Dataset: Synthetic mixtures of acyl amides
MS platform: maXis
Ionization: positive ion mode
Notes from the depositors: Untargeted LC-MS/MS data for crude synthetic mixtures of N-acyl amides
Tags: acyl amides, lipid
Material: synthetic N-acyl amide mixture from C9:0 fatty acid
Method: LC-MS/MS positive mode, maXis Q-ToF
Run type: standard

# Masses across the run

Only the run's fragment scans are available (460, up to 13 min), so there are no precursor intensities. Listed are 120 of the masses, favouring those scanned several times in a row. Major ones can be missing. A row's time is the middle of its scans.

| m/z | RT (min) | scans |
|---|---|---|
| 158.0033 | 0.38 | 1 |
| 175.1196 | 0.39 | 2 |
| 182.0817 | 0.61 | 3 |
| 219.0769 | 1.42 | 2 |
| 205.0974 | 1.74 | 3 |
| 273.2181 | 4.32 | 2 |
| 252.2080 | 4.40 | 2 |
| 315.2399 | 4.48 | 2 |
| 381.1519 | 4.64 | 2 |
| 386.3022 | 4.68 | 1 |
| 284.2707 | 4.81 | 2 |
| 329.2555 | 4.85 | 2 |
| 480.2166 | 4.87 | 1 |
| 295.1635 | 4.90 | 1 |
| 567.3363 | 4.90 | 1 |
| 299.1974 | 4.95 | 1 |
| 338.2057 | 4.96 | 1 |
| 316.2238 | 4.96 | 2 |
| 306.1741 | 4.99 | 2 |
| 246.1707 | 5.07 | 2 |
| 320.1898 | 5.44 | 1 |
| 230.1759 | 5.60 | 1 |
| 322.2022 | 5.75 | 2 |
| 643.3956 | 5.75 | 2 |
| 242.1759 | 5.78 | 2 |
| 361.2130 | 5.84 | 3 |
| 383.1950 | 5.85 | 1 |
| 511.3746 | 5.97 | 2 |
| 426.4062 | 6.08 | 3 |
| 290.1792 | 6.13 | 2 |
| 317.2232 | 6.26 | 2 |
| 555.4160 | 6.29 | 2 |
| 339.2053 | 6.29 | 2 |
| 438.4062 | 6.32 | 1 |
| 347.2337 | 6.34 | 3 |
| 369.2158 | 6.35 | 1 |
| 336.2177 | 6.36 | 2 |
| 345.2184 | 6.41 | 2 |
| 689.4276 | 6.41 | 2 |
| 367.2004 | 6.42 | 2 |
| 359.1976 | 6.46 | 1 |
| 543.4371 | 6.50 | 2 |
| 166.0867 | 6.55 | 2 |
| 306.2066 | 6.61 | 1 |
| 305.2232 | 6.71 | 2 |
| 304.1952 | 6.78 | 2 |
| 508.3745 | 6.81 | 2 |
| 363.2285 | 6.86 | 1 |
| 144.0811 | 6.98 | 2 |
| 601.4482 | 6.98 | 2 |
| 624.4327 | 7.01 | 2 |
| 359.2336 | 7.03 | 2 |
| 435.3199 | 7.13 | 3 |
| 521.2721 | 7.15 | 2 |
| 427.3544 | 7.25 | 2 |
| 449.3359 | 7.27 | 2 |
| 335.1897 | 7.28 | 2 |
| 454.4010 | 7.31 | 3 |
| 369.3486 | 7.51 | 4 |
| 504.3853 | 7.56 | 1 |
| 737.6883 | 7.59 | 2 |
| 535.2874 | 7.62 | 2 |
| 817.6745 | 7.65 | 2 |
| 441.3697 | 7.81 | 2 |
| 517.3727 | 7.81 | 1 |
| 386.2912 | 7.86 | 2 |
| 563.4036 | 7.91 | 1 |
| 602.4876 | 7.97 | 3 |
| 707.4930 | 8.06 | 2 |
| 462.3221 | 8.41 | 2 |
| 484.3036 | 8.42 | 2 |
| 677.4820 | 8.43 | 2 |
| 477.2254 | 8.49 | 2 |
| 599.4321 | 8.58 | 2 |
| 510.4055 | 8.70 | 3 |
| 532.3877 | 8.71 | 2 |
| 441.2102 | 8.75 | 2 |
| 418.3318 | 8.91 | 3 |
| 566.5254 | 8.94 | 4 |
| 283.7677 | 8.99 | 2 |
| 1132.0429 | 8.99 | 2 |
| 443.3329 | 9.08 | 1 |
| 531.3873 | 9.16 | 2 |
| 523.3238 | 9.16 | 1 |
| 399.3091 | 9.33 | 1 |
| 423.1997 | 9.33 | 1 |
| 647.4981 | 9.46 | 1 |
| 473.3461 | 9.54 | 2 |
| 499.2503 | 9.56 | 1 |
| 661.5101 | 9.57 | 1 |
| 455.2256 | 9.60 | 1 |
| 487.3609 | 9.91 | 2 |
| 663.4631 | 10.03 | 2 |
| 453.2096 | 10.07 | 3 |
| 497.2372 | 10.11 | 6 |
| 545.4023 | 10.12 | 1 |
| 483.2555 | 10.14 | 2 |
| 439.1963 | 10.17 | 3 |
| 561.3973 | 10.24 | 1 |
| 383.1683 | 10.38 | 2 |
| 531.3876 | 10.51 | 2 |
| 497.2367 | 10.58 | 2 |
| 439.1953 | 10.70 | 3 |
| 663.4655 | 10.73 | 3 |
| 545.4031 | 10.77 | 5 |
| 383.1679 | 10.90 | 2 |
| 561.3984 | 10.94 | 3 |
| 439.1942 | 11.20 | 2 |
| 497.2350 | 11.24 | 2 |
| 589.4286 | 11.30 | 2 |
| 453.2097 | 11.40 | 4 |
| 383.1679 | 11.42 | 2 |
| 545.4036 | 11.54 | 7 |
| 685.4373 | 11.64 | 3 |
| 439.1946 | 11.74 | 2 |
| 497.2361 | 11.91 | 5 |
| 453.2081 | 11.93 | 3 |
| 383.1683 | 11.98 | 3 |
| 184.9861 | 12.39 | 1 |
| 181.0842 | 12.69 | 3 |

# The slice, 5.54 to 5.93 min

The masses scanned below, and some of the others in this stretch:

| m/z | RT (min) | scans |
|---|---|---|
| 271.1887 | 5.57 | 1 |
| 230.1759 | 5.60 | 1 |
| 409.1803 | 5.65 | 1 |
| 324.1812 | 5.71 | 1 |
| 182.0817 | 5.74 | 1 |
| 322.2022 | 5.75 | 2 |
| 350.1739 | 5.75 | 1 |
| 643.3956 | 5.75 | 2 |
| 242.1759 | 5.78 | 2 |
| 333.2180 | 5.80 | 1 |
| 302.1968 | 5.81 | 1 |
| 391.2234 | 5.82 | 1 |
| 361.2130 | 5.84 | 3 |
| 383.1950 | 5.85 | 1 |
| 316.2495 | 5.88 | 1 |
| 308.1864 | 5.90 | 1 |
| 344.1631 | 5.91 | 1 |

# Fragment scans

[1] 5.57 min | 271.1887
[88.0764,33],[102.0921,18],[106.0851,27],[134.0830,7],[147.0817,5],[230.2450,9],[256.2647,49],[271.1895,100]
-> Unassigned.

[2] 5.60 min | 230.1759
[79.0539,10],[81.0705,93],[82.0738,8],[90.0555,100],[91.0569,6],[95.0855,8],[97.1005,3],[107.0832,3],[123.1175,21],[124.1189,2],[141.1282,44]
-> Ion C12H24NO3+, likely [M+H]+ of C12H23NO3; structure open. Class: Carboxylic acids and derivatives.
Candidates for C12H23NO3 [M+H]+, with the chance of each: Ala-C9:0, CCCCCCCCC(=O)NC(C)C(=O)O (in silico): 0.10; 2-(7-methyloctanoylamino)propanoic acid, CC(C)CCCCCC(=O)NC(C)C(=O)O: 0.04; none of these: 0.86

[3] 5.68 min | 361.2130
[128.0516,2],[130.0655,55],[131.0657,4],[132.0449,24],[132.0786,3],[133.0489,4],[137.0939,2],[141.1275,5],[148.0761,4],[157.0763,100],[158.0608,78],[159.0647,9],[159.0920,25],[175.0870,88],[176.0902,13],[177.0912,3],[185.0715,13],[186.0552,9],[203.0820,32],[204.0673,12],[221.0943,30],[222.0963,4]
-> Ion C20H29N2O4+, likely [M+H]+ of C20H28N2O4; structure open.

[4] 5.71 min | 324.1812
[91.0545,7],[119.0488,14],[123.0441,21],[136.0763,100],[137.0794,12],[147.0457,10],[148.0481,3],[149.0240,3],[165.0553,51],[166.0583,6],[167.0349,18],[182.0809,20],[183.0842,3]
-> Assigned ions: 182.0809 C9H12NO3+, 165.0553 C9H9O3+, 136.0763 C8H10NO+, 123.0441 C7H7O2+. Ion C17H26NO5+, likely [M+H]+ of C17H25NO5; structure open. Class: Carboxylic acids and derivatives.
Candidates for C17H25NO5 [M+H]+, with the chance of each: O=C(CCCCCCCO)NC(Cc1ccc(O)cc1)C(=O)O (in silico): 0.07; CCCCCC(O)CC(=O)NC(Cc1ccc(O)cc1)C(=O)O (in silico): 0.04; CCCCCCC(O)C(=O)NC(Cc1ccc(O)cc1)C(=O)O (in silico): 0.04; none of these: 0.85

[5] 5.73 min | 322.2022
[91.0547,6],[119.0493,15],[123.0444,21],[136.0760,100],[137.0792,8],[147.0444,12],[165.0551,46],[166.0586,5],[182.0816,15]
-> Putatively Tyr-C9:0 (C18H27NO4, [M+H]+): CCCCCCCCC(=O)NC(Cc1ccc(O)cc1)C(=O)O. (Organic acids and derivatives / Carboxylic acids and derivatives)

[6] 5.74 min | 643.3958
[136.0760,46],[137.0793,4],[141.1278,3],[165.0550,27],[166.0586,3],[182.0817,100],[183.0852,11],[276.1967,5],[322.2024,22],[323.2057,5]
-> Appears at about the same time as scan 5, and together they fit one molecule, C18H27NO4, as [M+H]+ there and [2M+H]+ here. The ion is then C36H55N2O8+.

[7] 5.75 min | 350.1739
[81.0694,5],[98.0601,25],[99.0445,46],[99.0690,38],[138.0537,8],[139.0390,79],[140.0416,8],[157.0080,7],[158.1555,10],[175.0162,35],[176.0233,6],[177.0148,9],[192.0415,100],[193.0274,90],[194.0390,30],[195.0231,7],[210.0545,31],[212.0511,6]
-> By mass alone: 139.0390 C7H7O3+, 99.0445 C5H7O2+, 98.0601 C5H8NO+.

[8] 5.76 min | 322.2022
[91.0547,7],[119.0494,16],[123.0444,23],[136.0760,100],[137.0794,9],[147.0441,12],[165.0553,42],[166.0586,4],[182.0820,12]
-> Tyr-C9:0, C18H27NO4, [M+H]+, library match (level 2). SMILES CCCCCCCCC(=O)NC(Cc1ccc(O)cc1)C(=O)O Stereochemistry is not determined. Compound class: Organic acids and derivatives > Carboxylic acids and derivatives.

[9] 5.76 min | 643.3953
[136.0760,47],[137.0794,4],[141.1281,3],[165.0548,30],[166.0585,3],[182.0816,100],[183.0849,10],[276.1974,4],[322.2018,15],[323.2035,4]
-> Elutes with scan 5, and the two masses fit one molecule, C18H27NO4, as [M+H]+ there and [2M+H]+ here. The ion is then C36H55N2O8+.

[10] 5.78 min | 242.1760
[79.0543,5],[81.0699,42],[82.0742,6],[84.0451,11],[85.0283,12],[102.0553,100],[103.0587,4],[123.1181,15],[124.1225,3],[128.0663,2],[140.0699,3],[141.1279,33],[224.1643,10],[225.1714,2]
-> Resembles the [M+H]+ spectrum of Ala-C9:0 (CCCCCCCCC(=O)NC(C)C(=O)O, m/z 230.1751); the precursor differs by +C. Ion C13H24NO3+, neutral C13H23NO3. Treat the relationship as a lead only.

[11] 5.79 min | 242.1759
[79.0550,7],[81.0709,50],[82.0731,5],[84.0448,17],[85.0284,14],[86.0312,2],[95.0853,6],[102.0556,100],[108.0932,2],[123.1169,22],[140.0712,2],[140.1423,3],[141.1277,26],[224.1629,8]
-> Assigned product ions: 141.1277 C9H17O+, 123.1169 C9H15+, 102.0556 C4H8NO2+, 85.0284 C4H5O2+, 84.0448 C4H6NO+, 81.0709 C6H9+. Ion C13H24NO3+, likely [M+H]+ of C13H23NO3; structure open.

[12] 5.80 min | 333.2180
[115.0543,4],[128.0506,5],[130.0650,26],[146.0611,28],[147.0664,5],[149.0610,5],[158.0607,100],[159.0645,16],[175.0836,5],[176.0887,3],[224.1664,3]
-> Tentative formulas, best first: C19H29N2O3+ 0.63. If right, neutral C19H28N2O3, [M+H]+. By mass alone: 130.0650 C9H8N+. Possible markers: 130.0650 (indole methylene).

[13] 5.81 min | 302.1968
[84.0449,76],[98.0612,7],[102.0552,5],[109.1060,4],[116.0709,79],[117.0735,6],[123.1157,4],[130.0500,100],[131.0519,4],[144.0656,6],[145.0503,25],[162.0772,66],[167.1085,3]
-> Ion C15H28NO5+, likely [M+H]+ of C15H27NO5; structure open. Class: Carboxylic acids and derivatives.
Candidates for C15H27NO5 [M+H]+, with the chance of each: 5-methoxy-2-(nonanoylamino)-5-oxopentanoic acid, CCCCCCCCC(=O)NC(CCC(=O)OC)C(=O)O: 0.21; aminoadipic-acid-C9:0, CCCCCCCCC(=O)NC(CCCC(=O)O)C(=O)O (in silico): 0.03; none of these: 0.76

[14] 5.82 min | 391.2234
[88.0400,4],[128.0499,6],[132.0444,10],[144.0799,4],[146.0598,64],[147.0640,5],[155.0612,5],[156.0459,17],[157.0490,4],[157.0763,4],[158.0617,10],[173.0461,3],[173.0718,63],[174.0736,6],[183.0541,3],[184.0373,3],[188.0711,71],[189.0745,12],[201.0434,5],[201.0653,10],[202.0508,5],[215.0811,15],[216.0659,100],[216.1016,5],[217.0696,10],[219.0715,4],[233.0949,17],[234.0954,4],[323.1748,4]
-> Assigned ions: 216.0659 C12H10NO3+, 188.0711 C11H10NO2+, 173.0718 C10H9N2O+, 146.0598 C9H8NO+, 132.0444 C8H6NO+, 128.0499 C9H6N+. Ion formula probably C21H31N2O5+.

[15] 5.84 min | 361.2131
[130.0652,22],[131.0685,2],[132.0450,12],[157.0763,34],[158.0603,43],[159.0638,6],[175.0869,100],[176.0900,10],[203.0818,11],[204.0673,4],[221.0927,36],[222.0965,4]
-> Ion C20H29N2O4+, likely [M+H]+ of C20H28N2O4; structure open.

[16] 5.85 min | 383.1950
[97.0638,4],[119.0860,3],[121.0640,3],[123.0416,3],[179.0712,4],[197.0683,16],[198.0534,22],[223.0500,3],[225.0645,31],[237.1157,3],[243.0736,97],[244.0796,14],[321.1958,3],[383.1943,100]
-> Comes out with scan 3, and together they fit one molecule, C20H28N2O4, as [M+H]+ there and [M+Na]+ here. So this ion is probably C20H28N2NaO4+.

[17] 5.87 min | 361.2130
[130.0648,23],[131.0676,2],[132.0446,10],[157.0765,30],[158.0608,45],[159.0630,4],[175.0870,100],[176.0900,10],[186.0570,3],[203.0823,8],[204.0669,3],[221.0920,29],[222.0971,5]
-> Ion C20H29N2O4+, likely [M+H]+ of C20H28N2O4; structure open.

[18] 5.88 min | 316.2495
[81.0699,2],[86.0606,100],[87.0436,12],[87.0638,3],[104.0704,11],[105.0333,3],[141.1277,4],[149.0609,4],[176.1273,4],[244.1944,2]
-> Composition C17H34NO4+; not identified further. Class: Carboxylic acids and derivatives.

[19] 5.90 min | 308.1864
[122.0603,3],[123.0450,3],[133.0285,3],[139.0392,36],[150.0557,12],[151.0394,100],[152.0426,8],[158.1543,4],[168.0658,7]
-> Composition C17H26NO4+; not identified further.

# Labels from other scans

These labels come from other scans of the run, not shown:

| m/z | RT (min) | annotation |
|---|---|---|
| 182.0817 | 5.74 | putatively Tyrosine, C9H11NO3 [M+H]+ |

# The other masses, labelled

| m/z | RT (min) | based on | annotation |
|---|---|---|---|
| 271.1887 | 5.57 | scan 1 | unlabelled |
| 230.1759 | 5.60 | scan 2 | probably C12H23NO3 [M+H]+ |
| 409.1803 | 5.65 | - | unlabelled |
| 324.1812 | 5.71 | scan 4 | probably C17H25NO5 [M+H]+ |
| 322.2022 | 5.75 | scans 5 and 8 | putatively Tyr-C9:0, C18H27NO4 [M+H]+ |
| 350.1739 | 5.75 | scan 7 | unlabelled |
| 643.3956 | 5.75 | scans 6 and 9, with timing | probably [2M+H]+ of the molecule that gives 322.2022 (putatively Tyr-C9:0) |
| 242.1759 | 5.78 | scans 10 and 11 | probably C13H23NO3 [M+H]+ |
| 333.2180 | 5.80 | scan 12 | unlabelled |
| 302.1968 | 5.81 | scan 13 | probably C15H27NO5 [M+H]+ |
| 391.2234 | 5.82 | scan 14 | tentatively C21H31N2O5+ |
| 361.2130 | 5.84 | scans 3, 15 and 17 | probably C20H28N2O4 [M+H]+ |
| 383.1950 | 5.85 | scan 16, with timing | probably [M+Na]+ of the molecule that gives 361.2130 (C20H28N2O4) |
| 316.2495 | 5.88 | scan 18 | C17H34NO4+ |
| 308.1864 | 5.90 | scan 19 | C17H26NO4+ |
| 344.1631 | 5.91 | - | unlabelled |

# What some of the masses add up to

- At 5.75 min, 2 masses probably come from one molecule, putatively Tyr-C9:0 (C18H27NO4): 322.2022 [M+H]+ and 643.3956 [2M+H]+.
- At 5.84 min, 2 masses probably come from one molecule, C20H28N2O4: 361.2130 [M+H]+ and 383.1950 [M+Na]+.